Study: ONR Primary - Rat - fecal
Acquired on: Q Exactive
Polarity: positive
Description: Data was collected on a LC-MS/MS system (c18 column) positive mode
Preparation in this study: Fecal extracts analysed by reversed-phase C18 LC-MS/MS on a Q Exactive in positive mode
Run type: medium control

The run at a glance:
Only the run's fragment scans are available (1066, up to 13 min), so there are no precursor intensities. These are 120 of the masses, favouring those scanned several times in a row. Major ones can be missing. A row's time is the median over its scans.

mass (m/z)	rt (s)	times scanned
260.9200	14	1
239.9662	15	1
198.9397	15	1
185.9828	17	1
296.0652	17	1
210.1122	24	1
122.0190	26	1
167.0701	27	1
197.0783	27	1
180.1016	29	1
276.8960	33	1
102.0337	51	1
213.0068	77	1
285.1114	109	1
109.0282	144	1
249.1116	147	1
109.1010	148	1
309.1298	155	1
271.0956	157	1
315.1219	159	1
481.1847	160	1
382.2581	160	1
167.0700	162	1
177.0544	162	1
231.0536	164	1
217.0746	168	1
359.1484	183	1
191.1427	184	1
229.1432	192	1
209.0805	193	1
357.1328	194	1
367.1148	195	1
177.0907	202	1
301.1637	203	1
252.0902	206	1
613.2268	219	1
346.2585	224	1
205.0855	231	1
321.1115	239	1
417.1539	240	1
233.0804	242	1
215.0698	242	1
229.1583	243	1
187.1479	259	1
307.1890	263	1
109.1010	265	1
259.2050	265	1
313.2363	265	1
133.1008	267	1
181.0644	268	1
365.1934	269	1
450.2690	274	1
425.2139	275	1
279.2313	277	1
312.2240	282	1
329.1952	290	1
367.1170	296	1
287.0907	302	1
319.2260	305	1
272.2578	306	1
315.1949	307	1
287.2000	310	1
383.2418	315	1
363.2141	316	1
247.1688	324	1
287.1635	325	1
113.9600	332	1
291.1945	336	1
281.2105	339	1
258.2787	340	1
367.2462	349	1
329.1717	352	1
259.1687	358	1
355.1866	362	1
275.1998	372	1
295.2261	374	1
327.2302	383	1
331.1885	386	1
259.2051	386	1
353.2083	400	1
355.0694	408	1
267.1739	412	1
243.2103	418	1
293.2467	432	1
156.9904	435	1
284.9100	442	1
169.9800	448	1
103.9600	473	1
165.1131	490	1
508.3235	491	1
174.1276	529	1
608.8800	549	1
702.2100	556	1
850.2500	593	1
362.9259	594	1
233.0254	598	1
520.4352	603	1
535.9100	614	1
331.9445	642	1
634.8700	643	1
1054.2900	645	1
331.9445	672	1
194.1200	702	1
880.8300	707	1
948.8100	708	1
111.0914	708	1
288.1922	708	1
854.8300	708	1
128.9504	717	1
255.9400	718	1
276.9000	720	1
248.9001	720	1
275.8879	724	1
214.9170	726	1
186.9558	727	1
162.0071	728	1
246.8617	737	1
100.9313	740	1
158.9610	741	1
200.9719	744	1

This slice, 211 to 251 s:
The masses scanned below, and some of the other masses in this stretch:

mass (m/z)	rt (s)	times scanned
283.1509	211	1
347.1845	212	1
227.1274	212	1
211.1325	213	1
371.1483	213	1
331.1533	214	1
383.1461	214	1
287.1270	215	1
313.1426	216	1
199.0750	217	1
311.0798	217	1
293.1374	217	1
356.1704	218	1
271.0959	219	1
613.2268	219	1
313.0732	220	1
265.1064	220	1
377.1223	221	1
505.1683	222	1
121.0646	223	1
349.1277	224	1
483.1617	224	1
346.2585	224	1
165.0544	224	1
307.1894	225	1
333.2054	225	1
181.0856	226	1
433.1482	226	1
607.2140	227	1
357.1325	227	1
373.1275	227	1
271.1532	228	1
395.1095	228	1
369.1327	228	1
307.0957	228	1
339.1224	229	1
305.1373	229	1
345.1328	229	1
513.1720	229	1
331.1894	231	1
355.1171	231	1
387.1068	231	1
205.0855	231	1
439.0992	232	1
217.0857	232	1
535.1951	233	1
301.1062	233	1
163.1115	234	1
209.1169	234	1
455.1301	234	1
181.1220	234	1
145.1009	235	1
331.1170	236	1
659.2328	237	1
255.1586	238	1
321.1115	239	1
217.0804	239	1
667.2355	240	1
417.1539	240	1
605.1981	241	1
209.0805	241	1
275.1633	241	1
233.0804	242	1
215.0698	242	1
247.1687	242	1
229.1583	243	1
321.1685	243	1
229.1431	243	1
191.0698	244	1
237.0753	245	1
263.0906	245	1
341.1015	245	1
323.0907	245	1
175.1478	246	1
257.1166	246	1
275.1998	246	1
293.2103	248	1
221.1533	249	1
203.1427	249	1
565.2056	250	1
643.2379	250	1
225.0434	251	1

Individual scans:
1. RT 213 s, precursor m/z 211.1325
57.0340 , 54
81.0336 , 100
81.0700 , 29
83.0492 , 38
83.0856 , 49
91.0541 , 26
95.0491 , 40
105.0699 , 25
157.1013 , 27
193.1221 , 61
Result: Ion formula C12H19O3+; adduct and structure open. (p = 1.00).
Peaks:
- 57.0340 C3H5O+
- 81.0336 C5H5O+
- 81.0700 C6H9+
- 83.0492 C5H7O+
- 83.0856 C6H11+
- 91.0541 C7H7+
- 95.0491 C6H7O+
- 105.0699 C8H9+
- 157.1013 C12H13+ loss of 3 H2O
- 193.1221 C12H17O2+ loss of H2O
Ranked candidates for C12H18O3 [M+H]+:
- 0.29 2-furan-octanoic acid, O=C(O)CCCCCCCc1ccco1
- 0.71 something else

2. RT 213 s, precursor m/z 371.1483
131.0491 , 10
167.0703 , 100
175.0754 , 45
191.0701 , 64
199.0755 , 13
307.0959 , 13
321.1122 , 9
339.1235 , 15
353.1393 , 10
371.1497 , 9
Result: Tentative composition C21H23O6+. (p = 0.81).
Peaks:
- 131.0491 C9H7O+
- 167.0703 C9H11O3+
- 175.0754 C11H11O2+
- 191.0701 C11H11O3+
- 199.0755 C13H11O2+
- 307.0959 C19H15O4+
- 321.1122 C20H17O4+
- 339.1235 C20H19O5+ loss of CH4O
- 353.1393 C21H21O5+ loss of H2O
- 371.1497 C21H23O6+ (precursor)

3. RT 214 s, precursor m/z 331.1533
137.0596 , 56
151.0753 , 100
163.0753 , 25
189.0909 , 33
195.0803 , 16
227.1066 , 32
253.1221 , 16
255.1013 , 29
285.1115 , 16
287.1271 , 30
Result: Ion formula C19H23O5+; adduct and structure open. (p = 1.00).
Peaks:
- 137.0596 C8H9O2+
- 151.0753 C9H11O2+
- 163.0753 C10H11O2+
- 189.0909 C12H13O2+
- 195.0803 C14H11O+
- 227.1066 C15H15O2+
- 253.1221 C17H17O2+ loss of C2H6O3
- 255.1013 C16H15O3+ loss of C3H8O2
- 285.1115 C17H17O4+ loss of C2H6O
- 287.1271 C17H19O4+ loss of C2H4O

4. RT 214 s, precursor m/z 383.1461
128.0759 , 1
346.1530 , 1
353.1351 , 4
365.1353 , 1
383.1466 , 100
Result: Ion formula C20H24NaO6+; adduct and structure open. (p = 0.93).
Peaks:
- 353.1351 C19H22NaO5+ loss of CH2O
- 365.1353 C20H22NaO5+ loss of H2O
- 383.1466 C20H24NaO6+ (precursor)

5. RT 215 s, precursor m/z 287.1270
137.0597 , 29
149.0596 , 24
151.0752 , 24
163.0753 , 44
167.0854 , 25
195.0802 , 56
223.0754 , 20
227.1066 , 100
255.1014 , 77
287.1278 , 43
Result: Ion formula C17H19O4+; adduct and structure open. (p = 1.00).
Peaks:
- 137.0597 C8H9O2+
- 149.0596 C9H9O2+
- 151.0752 C9H11O2+
- 163.0753 C10H11O2+
- 167.0854 C13H11+
- 195.0802 C14H11O+ loss of C3H8O3
- 223.0754 C15H11O2+
- 227.1066 C15H15O2+ loss of C2H4O2
- 255.1014 C16H15O3+ loss of CH4O
- 287.1278 C17H19O4+ (precursor)

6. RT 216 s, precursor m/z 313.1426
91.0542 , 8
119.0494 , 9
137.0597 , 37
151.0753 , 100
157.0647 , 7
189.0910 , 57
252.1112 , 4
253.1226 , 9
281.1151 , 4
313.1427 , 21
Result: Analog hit: 1-(4-hydroxy-3-methoxyphenyl)-6-methoxy-2,3-dimethyl-3,4-dihydro-1H-naphthalene-2,7-diol | COc1cc(C2c3cc(O)c(OC)cc3CC(C)C2(C)O)ccc1O | [M+H-H2O]+ | delta -14.0157 | -CH2. (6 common, 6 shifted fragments) That gives C19H21O4+. The scaffold is a hypothesis.
Peaks:
- 91.0542 C7H7+
- 119.0494 C8H7O+
- 137.0597 C8H9O2+
- 151.0753 C9H11O2+
- 157.0647 C11H9O+
- 189.0910 C12H13O2+
- 313.1427 C19H21O4+ (precursor)

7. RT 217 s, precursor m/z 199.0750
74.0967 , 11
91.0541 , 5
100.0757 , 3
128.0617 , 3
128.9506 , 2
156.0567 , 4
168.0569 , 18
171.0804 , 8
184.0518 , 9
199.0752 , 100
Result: Tentative composition C13H11O2+. (p = 0.80).
Peaks:
- 91.0541 C7H7+
- 128.0617 C10H8+•
- 156.0567 C11H8O+•
- 168.0569 C12H8O+•
- 171.0804 C12H11O+ loss of CO
- 184.0518 C12H8O2+•
- 199.0752 C13H11O2+ (precursor)

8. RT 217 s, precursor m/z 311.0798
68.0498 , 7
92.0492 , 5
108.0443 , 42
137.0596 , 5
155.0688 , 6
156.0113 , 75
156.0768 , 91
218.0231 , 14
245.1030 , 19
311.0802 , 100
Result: Level 2: Sulfadimethoxine | C12H14N4O4S | [M+H]+ | c1cc(N)ccc1S(=O)(=O)Nc1cc(OC)nc(OC)n1.
Peaks:
- 92.0492 C6H6N+ from *c1ccc(N)cc1
- 108.0443 C6H6NO+
- 156.0113 C6H6NO2S+ from *S(=O)(=O)c1ccc(N)cc1
- 156.0768 C6H10N3O2+ from *Nc1cc(OC)nc(OC)n1
- 218.0231 C6H8N3O4S+ from *S(=O)(=O)Nc1cc(OC)nc(OC)n1
- 245.1030 C12H13N4O2+ loss of H2O2S
- 311.0802 C12H15N4O4S+ (precursor)

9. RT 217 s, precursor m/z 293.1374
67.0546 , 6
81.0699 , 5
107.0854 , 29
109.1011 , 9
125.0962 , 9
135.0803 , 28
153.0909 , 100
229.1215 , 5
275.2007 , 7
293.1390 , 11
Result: Tentative composition C16H21O5+. (p = 0.80).
Peaks:
- 67.0546 C5H7+
- 81.0699 C6H9+
- 107.0854 C8H11+
- 109.1011 C8H13+
- 125.0962 C8H13O+
- 135.0803 C9H11O+
- 153.0909 C9H13O2+
- 229.1215 C15H17O2+ loss of CH2O2 + H2O
- 293.1390 C16H21O5+ (precursor)

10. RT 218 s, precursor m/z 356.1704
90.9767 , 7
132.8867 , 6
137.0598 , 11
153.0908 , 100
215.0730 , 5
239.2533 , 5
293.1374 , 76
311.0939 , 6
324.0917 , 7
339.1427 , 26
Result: Likely formula C17H22O7 ([M+NH4]+, ion C17H26NO7+). (p = 0.93).
Peaks:
- 137.0598 C8H9O2+
- 153.0908 C9H13O2+
- 293.1374 C16H21O5+ loss of CH5NO2
- 339.1427 C17H23O7+ loss of NH3

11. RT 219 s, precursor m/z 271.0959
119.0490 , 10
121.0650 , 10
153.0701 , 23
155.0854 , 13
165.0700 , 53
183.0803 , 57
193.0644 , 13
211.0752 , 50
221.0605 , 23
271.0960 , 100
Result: Likely formula C16H14O4 ([M+H]+, ion C16H15O4+). (p = 0.91). Class: Stilbenes.
Peaks:
- 119.0490 C8H7O+
- 121.0650 C8H9O+
- 153.0701 C12H9+
- 155.0854 C12H11+
- 165.0700 C13H9+
- 183.0803 C13H11O+ loss of C3H4O3
- 193.0644 C14H9O+ loss of C2H6O3
- 211.0752 C14H11O2+ loss of C2H4O2
- 221.0605 C15H9O2+
- 271.0960 C16H15O4+ (precursor)
Ranked candidates for C16H14O4 [M+H]+:
- 0.12 COc1cc(C=Cc2ccc(O)c(C=O)c2)ccc1O
- 0.05 COc1cc(C=Cc2ccc(O)cc2)cc(C=O)c1O (in silico)
- 0.83 something else

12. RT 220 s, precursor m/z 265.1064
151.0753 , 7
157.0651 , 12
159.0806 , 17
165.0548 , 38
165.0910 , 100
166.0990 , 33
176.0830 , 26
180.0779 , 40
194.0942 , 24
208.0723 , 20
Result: Ion formula C14H17O5+; adduct and structure open. (p = 0.93).
Peaks:
- 151.0753 C9H11O2+
- 157.0651 C11H9O+
- 159.0806 C11H11O+
- 165.0548 C9H9O3+
- 165.0910 C10H13O2+
- 166.0990 C10H14O2+•
- 176.0830 C11H12O2+•
- 180.0779 C10H12O3+•
- 194.0942 C11H14O3+•
- 208.0723 C11H12O4+•

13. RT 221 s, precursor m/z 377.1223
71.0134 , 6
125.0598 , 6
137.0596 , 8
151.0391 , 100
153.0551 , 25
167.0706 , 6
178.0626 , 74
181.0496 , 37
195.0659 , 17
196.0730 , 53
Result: Likely formula C19H20O8 ([M+H]+, ion C19H21O8+). (p = 0.80).
Peaks:
- 71.0134 C3H3O2+
- 125.0598 C7H9O2+
- 137.0596 C8H9O2+
- 151.0391 C8H7O3+
- 153.0551 C8H9O3+
- 167.0706 C9H11O3+
- 178.0626 C10H10O3+•
- 181.0496 C9H9O4+
- 195.0659 C10H11O4+
- 196.0730 C10H12O4+•

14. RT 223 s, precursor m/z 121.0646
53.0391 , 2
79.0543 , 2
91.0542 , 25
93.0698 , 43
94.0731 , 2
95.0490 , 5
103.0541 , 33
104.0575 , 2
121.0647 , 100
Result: Ion formula C8H9O+; adduct and structure open. (p = 1.00). Class: Benzene and substituted derivatives.
Peaks:
- 53.0391 C4H5+ loss of C4H4O
- 91.0542 C7H7+ loss of CH2O
- 93.0698 C7H9+ loss of CO
- 95.0490 C6H7O+ loss of C2H2
- 103.0541 C8H7+ loss of H2O
- 121.0647 C8H9O+ (precursor)

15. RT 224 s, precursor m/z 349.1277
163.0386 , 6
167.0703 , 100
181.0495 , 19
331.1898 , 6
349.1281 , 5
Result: Likely formula C18H20O7 ([M+H]+, ion C18H21O7+). (p = 0.98).
Peaks:
- 163.0386 C9H7O3+
- 167.0703 C9H11O3+
- 181.0495 C9H9O4+
- 349.1281 C18H21O7+ (precursor)
Ranked candidates for C18H20O7 [M+H]+:
- 0.35 1,2-bis(4-hydroxy-3,5-dimethoxyphenyl)ethanone, COc1cc(CC(=O)c2cc(OC)c(O)c(OC)c2)cc(OC)c1O
- 0.06 COc1cc(OC)c2c(c1)OC(c1cc(O)c(O)c(OC)c1)C(O)C2
- 0.04 Machaerol C, COc1ccc(C2COc3c(cc(O)c(OC)c3O)C2)c(O)c1OC
- 0.55 something else

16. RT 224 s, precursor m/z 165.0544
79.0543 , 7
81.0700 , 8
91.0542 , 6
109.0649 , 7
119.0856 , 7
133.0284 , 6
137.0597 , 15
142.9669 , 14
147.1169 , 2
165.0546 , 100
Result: Ion formula C9H9O3+; adduct and structure open. Possibly formed in the source. (p = 0.99).
Peaks:
- 79.0543 C6H7+ loss of C3H2O3
- 81.0700 C6H9+ loss of C3O3
- 91.0542 C7H7+ loss of C2H2O3
- 109.0649 C7H9O+ loss of C2O2
- 133.0284 C8H5O2+ loss of CH4O
- 137.0597 C8H9O2+ loss of CO
- 165.0546 C9H9O3+ (precursor)

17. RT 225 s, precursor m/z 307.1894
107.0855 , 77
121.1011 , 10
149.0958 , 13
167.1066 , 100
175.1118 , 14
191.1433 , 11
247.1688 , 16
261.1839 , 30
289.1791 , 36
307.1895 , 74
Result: Tentative composition C18H27O4+. (p = 0.80).
Peaks:
- 107.0855 C8H11+
- 121.1011 C9H13+
- 149.0958 C10H13O+
- 167.1066 C10H15O2+
- 175.1118 C12H15O+
- 191.1433 C13H19O+
- 247.1688 C16H23O2+ loss of C2H4O2
- 261.1839 C17H25O2+ loss of CH2O2
- 289.1791 C18H25O3+ loss of H2O
- 307.1895 C18H27O4+ (precursor)

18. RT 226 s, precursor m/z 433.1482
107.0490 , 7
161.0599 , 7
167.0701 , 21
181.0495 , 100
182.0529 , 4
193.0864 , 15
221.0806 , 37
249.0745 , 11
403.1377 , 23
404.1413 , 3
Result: Likely formula C22H24O9 ([M+H]+, ion C22H25O9+). (p = 0.86).
Peaks:
- 107.0490 C7H7O+
- 161.0599 C10H9O2+
- 167.0701 C9H11O3+
- 181.0495 C9H9O4+
- 193.0864 C11H13O3+
- 221.0806 C12H13O4+
- 403.1377 C21H23O8+ loss of CH2O
Ranked candidates for C22H24O9 [M+H]+:
- 0.18 C=C(C(=O)c1cc(OC)c(O)c(OC)c1)C(CO)C(=O)c1cc(OC)c(O)c(OC)c1
- 0.09 COc1cc(C2OC(=O)C3C(c4cc(OC)c(O)c(OC)c4)OCC23)cc(OC)c1O (in silico)
- 0.73 something else

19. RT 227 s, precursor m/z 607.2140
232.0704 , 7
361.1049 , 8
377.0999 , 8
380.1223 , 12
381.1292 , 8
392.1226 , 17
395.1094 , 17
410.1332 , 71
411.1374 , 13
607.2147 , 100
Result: Likely formula C31H36O11 ([M+Na]+, ion C31H36NaO11+). (p = 0.96).
Peaks:
- 232.0704 C11H13NaO4+•
- 361.1049 C20H18NaO5+
- 377.0999 C20H18NaO6+
- 380.1223 C20H21NaO6+•
- 392.1226 C21H21NaO6+•
- 395.1094 C20H20NaO7+
- 410.1332 C21H23NaO7+•
- 607.2147 C31H36NaO11+ (precursor)
Ranked candidates for C31H36O11 [M+Na]+:
- 0.47 buddlenol B, COc1cc(C(O)C(CO)Oc2c(OC)cc(C3Oc4c(OC)cc(C=CCO)cc4C3CO)cc2OC)ccc1O
- 0.53 something else

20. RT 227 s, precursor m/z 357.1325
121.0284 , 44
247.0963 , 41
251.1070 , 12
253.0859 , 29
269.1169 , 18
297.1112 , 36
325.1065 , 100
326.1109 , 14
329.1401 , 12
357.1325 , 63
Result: Ion formula C20H21O6+; adduct and structure open. (p = 0.99).
Peaks:
- 121.0284 C7H5O2+
- 247.0963 C14H15O4+
- 251.1070 C17H15O2+
- 253.0859 C16H13O3+
- 269.1169 C17H17O3+ loss of C3H4O3
- 297.1112 C18H17O4+ loss of C2H4O2
- 325.1065 C19H17O5+ loss of CH4O
- 357.1325 C20H21O6+ (precursor)

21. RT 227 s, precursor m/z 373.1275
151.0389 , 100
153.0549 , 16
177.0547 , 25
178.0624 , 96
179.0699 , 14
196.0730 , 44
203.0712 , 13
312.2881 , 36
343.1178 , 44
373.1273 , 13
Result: Likely formula C20H20O7 ([M+H]+, ion C20H21O7+). (p = 0.87).
Peaks:
- 151.0389 C8H7O3+
- 153.0549 C8H9O3+
- 177.0547 C10H9O3+
- 178.0624 C10H10O3+•
- 179.0699 C10H11O3+
- 196.0730 C10H12O4+•
- 203.0712 C12H11O3+
- 343.1178 C19H19O6+ loss of CH2O
- 373.1273 C20H21O7+ (precursor)
Ranked candidates for C20H20O7 [M+H]+:
- 0.18 COc1cc(C(=O)C(CO)Oc2ccc(C=CC=O)cc2OC)ccc1O (in silico)
- 0.82 something else

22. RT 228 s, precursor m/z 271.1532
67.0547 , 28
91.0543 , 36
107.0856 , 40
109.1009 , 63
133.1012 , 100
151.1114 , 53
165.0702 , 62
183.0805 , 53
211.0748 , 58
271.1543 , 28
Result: Ion formula C14H23O5+; adduct and structure open. (p = 0.93).
Peaks:
- 67.0547 C5H7+
- 91.0543 C7H7+
- 107.0856 C8H11+
- 109.1009 C8H13+
- 133.1012 C10H13+
- 151.1114 C10H15O+
- 183.0805 C13H11O+
- 271.1543 C14H23O5+ (precursor)

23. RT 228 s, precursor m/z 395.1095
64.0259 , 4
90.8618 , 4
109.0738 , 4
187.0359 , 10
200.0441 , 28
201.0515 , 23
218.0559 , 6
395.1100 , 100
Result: Comes out with scan 21, and the two masses fit one molecule, C20H20O7, as [M+H]+ there and [M+Na]+ here. That would make the ion C20H20NaO7+.
Peaks:
- 187.0359 C9H8NaO3+
- 200.0441 C10H9NaO3+•
- 201.0515 C10H10NaO3+
- 395.1100 C20H20NaO7+ (precursor)

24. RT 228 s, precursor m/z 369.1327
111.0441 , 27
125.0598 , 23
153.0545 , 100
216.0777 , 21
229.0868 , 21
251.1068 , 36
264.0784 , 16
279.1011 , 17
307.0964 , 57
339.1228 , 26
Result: Ion formula C21H21O6+; adduct and structure open. (p = 0.99).
Peaks:
- 111.0441 C6H7O2+
- 125.0598 C7H9O2+
- 153.0545 C8H9O3+
- 216.0777 C13H12O3+•
- 229.0868 C14H13O3+
- 251.1068 C17H15O2+
- 264.0784 C17H12O3+•
- 279.1011 C18H15O3+ loss of C3H6O3
- 307.0964 C19H15O4+ loss of C2H6O2
- 339.1228 C20H19O5+ loss of CH2O

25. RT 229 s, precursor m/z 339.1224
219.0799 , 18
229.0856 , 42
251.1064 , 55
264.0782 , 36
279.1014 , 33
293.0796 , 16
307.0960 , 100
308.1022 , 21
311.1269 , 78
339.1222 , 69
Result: Ion formula C20H19O5+; adduct and structure open. Possibly formed in the source. (p = 1.00).
Peaks:
- 219.0799 C16H11O+
- 229.0856 C14H13O3+
- 251.1064 C17H15O2+ loss of C3H4O3
- 264.0782 C17H12O3+•
- 279.1014 C18H15O3+ loss of C2H4O2
- 307.0960 C19H15O4+ loss of CH4O
- 311.1269 C19H19O4+ loss of CO
- 339.1222 C20H19O5+ (precursor)

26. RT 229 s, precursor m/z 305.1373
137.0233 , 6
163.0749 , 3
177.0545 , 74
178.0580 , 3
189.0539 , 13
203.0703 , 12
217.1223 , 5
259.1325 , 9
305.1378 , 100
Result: Likely formula C17H20O5 ([M+H]+, ion C17H21O5+). (p = 0.99).
Peaks:
- 137.0233 C7H5O3+
- 163.0749 C10H11O2+
- 177.0545 C10H9O3+
- 189.0539 C11H9O3+
- 203.0703 C12H11O3+
- 217.1223 C14H17O2+ loss of C3H4O3
- 259.1325 C16H19O3+ loss of CH2O2
- 305.1378 C17H21O5+ (precursor)
Ranked candidates for C17H20O5 [M+H]+:
- 0.09 CC1(C(=O)O)CCCC2(C)c3cc(O)c(O)cc3C(=O)CC12 (in silico)
- 0.06 CC1(C(=O)O)CCCC2(C)c3ccc(O)c(O)c3C(=O)CC12 (in silico)
- 0.85 something else

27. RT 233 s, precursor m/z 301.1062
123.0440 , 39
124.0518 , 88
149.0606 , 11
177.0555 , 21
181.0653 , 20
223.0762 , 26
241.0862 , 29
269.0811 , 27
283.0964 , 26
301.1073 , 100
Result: Likely formula C17H16O5 ([M+H]+, ion C17H17O5+). (p = 0.85).
Peaks:
- 123.0440 C7H7O2+
- 124.0518 C7H8O2+•
- 149.0606 C9H9O2+
- 177.0555 C10H9O3+
- 181.0653 C13H9O+
- 223.0762 C15H11O2+ loss of C2H6O3
- 241.0862 C15H13O3+ loss of C2H4O2
- 269.0811 C16H13O4+ loss of CH4O
- 283.0964 C17H15O4+ loss of H2O
- 301.1073 C17H17O5+ (precursor)
Ranked candidates for C17H16O5 [M+H]+:
- 0.42 COc1cc(C=C(C=O)Oc2ccccc2OC)ccc1O
- 0.03 2,3-bis(4-hydroxy-3-methoxyphenyl)prop-2-enal, COc1cc(C=C(C=O)c2ccc(O)c(OC)c2)ccc1O
- 0.55 something else

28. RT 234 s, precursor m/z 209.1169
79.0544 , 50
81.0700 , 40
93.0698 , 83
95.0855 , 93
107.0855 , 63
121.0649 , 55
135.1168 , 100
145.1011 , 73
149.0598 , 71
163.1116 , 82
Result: Ion formula C12H17O3+; adduct and structure open. (p = 1.00).
Peaks:
- 79.0544 C6H7+
- 81.0700 C6H9+
- 93.0698 C7H9+
- 95.0855 C7H11+
- 107.0855 C8H11+
- 121.0649 C8H9O+ loss of C4H8O2
- 135.1168 C10H15+ loss of C2H2O3
- 145.1011 C11H13+ loss of CH2O2 + H2O
- 149.0598 C9H9O2+ loss of C3H8O
- 163.1116 C11H15O+ loss of CH2O2

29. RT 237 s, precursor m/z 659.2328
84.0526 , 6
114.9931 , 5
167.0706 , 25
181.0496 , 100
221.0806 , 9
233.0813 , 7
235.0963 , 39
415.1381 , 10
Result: Likely formula C33H38O14 ([M+H]+, ion C33H39O14+). (p = 0.71).
Peaks:
- 167.0706 C9H11O3+
- 181.0496 C9H9O4+
- 221.0806 C12H13O4+
- 233.0813 C13H13O4+
- 235.0963 C13H15O4+
- 415.1381 C22H23O8+

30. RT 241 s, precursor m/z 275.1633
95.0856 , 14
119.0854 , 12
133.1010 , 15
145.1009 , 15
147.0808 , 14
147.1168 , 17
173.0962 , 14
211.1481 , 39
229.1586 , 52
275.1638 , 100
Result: Ion formula C17H23O3+; adduct and structure open. (p = 1.00).
Peaks:
- 95.0856 C7H11+
- 119.0854 C9H11+
- 133.1010 C10H13+
- 145.1009 C11H13+
- 147.0808 C10H11O+
- 147.1168 C11H15+
- 173.0962 C12H13O+
- 211.1481 C16H19+ loss of CH2O2 + H2O
- 229.1586 C16H21O+ loss of CH2O2
- 275.1638 C17H23O3+ (precursor)

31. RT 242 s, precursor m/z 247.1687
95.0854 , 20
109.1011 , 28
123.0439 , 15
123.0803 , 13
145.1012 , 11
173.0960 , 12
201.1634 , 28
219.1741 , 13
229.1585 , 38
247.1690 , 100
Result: Ion formula C16H23O2+; adduct and structure open. (p = 1.00).
Peaks:
- 95.0854 C7H11+
- 109.1011 C8H13+
- 123.0439 C7H7O2+
- 123.0803 C8H11O+
- 145.1012 C11H13+
- 173.0960 C12H13O+ loss of C4H10O
- 201.1634 C15H21+ loss of CH2O2
- 219.1741 C15H23O+ loss of CO
- 229.1585 C16H21O+ loss of H2O
- 247.1690 C16H23O2+ (precursor)

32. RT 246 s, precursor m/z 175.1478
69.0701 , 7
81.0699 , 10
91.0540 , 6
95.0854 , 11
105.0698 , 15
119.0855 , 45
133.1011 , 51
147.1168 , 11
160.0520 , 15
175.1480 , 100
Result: Ion formula C13H19+; adduct and structure open. (p = 1.00).
Peaks:
- 69.0701 C5H9+
- 81.0699 C6H9+ loss of C7H10
- 91.0540 C7H7+ loss of C6H12
- 95.0854 C7H11+ loss of C6H8
- 105.0698 C8H9+ loss of C5H10
- 119.0855 C9H11+ loss of C4H8
- 133.1011 C10H13+ loss of C3H6
- 147.1168 C11H15+ loss of C2H4
- 175.1480 C13H19+ (precursor)

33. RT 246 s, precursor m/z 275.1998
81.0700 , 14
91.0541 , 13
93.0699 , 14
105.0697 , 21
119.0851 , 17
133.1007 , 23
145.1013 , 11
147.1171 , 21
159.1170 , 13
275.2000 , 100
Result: Ion formula C18H27O2+; adduct and structure open. (p = 1.00). Class: Fatty Acyls.
Peaks:
- 81.0700 C6H9+
- 91.0541 C7H7+
- 93.0699 C7H9+
- 105.0697 C8H9+
- 119.0851 C9H11+
- 133.1007 C10H13+
- 145.1013 C11H13+
- 147.1171 C11H15+
- 159.1170 C12H15+
- 275.2000 C18H27O2+ (precursor)

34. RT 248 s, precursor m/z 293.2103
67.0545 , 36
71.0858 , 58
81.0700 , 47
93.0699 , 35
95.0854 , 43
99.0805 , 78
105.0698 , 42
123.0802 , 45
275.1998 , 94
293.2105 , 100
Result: Ion formula C18H29O3+; adduct and structure open. (p = 1.00).
Peaks:
- 67.0545 C5H7+
- 71.0858 C5H11+
- 81.0700 C6H9+
- 93.0699 C7H9+
- 95.0854 C7H11+
- 99.0805 C6H11O+
- 105.0698 C8H9+
- 123.0802 C8H11O+
- 275.1998 C18H27O2+ loss of H2O
- 293.2105 C18H29O3+ (precursor)

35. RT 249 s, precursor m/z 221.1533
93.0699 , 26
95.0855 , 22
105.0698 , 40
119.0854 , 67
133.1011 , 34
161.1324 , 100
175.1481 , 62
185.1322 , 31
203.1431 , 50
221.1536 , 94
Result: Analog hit: Walleminone | C=C1CC(O)C(O)C(C)C(=O)CC2C1CC2(C)C | [M+H-H2O]+ | delta -14.0157 | -CH2. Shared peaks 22, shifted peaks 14. That gives C14H21O2+. The link is tentative.
Peaks:
- 93.0699 C7H9+
- 95.0855 C7H11+
- 105.0698 C8H9+
- 119.0854 C9H11+
- 133.1011 C10H13+ loss of C4H8O2
- 161.1324 C12H17+ loss of C2H4O2
- 175.1481 C13H19+ loss of CH2O2
- 185.1322 C14H17+ loss of 2 H2O
- 203.1431 C14H19O+ loss of H2O
- 221.1536 C14H21O2+ (precursor)

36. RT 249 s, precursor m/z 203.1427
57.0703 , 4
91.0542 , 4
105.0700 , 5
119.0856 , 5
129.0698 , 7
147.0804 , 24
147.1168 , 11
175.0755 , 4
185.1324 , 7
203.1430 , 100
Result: Ion formula C14H19O+; adduct and structure open. (p = 1.00).
Peaks:
- 57.0703 C4H9+
- 91.0542 C7H7+
- 105.0700 C8H9+ loss of C6H10O
- 119.0856 C9H11+ loss of C5H8O
- 129.0698 C10H9+ loss of C4H10O
- 147.0804 C10H11O+ loss of C4H8
- 147.1168 C11H15+ loss of C3H4O
- 185.1324 C14H17+ loss of H2O
- 203.1430 C14H19O+ (precursor)

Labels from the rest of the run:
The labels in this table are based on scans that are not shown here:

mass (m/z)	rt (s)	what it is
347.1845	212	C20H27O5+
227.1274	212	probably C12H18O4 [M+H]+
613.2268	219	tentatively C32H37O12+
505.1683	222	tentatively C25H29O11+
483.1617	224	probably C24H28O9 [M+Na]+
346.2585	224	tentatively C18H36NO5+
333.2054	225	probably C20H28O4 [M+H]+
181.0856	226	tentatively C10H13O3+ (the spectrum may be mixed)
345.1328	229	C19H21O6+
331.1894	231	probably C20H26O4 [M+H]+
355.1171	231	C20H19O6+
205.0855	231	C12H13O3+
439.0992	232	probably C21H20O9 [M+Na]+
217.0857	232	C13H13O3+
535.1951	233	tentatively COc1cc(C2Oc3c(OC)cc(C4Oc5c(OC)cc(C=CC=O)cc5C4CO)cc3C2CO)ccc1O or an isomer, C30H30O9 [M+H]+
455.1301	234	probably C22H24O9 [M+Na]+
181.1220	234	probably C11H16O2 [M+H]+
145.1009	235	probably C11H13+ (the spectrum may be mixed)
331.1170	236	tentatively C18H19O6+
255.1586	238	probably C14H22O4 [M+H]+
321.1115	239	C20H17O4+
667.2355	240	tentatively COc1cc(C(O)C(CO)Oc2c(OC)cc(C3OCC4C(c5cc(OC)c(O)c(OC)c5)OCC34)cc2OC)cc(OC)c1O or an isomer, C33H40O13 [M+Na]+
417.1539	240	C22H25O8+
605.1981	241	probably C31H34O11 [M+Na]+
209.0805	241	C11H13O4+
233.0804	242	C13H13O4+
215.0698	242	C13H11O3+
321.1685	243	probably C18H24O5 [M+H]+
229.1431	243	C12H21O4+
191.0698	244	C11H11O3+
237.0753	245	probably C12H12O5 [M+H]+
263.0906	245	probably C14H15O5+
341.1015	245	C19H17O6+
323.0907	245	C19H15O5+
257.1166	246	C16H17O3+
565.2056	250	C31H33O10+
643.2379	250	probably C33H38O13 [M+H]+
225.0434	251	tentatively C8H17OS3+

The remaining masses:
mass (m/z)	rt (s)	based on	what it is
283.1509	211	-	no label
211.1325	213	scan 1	C12H19O3+
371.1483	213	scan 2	tentatively C21H23O6+
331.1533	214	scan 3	C19H23O5+
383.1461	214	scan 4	C20H24NaO6+
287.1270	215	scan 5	C17H19O4+
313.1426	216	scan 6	C19H21O4+
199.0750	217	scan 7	tentatively C13H11O2+
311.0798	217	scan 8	putatively Sulfadimethoxine, C12H14N4O4S [M+H]+, often an added standard
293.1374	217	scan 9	tentatively C16H21O5+
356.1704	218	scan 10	probably C17H22O7 [M+NH4]+
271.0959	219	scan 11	probably C16H14O4 [M+H]+
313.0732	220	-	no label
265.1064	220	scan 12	C14H17O5+
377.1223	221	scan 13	probably C19H20O8 [M+H]+
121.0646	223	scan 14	C8H9O+
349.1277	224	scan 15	probably C18H20O7 [M+H]+
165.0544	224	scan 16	C9H9O3+
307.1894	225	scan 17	tentatively C18H27O4+
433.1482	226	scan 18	probably C22H24O9 [M+H]+
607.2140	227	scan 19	probably C31H36O11 [M+Na]+
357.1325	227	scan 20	C20H21O6+
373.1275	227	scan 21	probably C20H20O7 [M+H]+
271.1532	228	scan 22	C14H23O5+
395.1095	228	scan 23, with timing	probably [M+Na]+ of the molecule that gives 373.1275 (C20H20O7)
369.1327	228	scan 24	C21H21O6+
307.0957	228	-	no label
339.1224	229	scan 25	C20H19O5+
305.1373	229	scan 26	probably C17H20O5 [M+H]+
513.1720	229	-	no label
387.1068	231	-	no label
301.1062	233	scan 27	probably C17H16O5 [M+H]+
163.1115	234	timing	probably [M+H-H2O]+ of the molecule that gives 181.1220 (C11H16O2)
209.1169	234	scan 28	C12H17O3+
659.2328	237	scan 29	probably C33H38O14 [M+H]+
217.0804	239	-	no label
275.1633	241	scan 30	C17H23O3+
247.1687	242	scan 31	C16H23O2+
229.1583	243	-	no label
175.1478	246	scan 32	C13H19+
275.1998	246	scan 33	C18H27O2+
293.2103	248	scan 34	C18H29O3+
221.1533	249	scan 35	C14H21O2+
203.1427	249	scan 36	C14H19O+

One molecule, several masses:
- At 227 s, 2 masses probably come from one molecule, C20H20O7: 373.1275 [M+H]+ and 395.1095 [M+Na]+.
- At 234 s, 2 masses probably come from one molecule, C11H16O2: 181.1220 [M+H]+ and 163.1115 [M+H-H2O]+.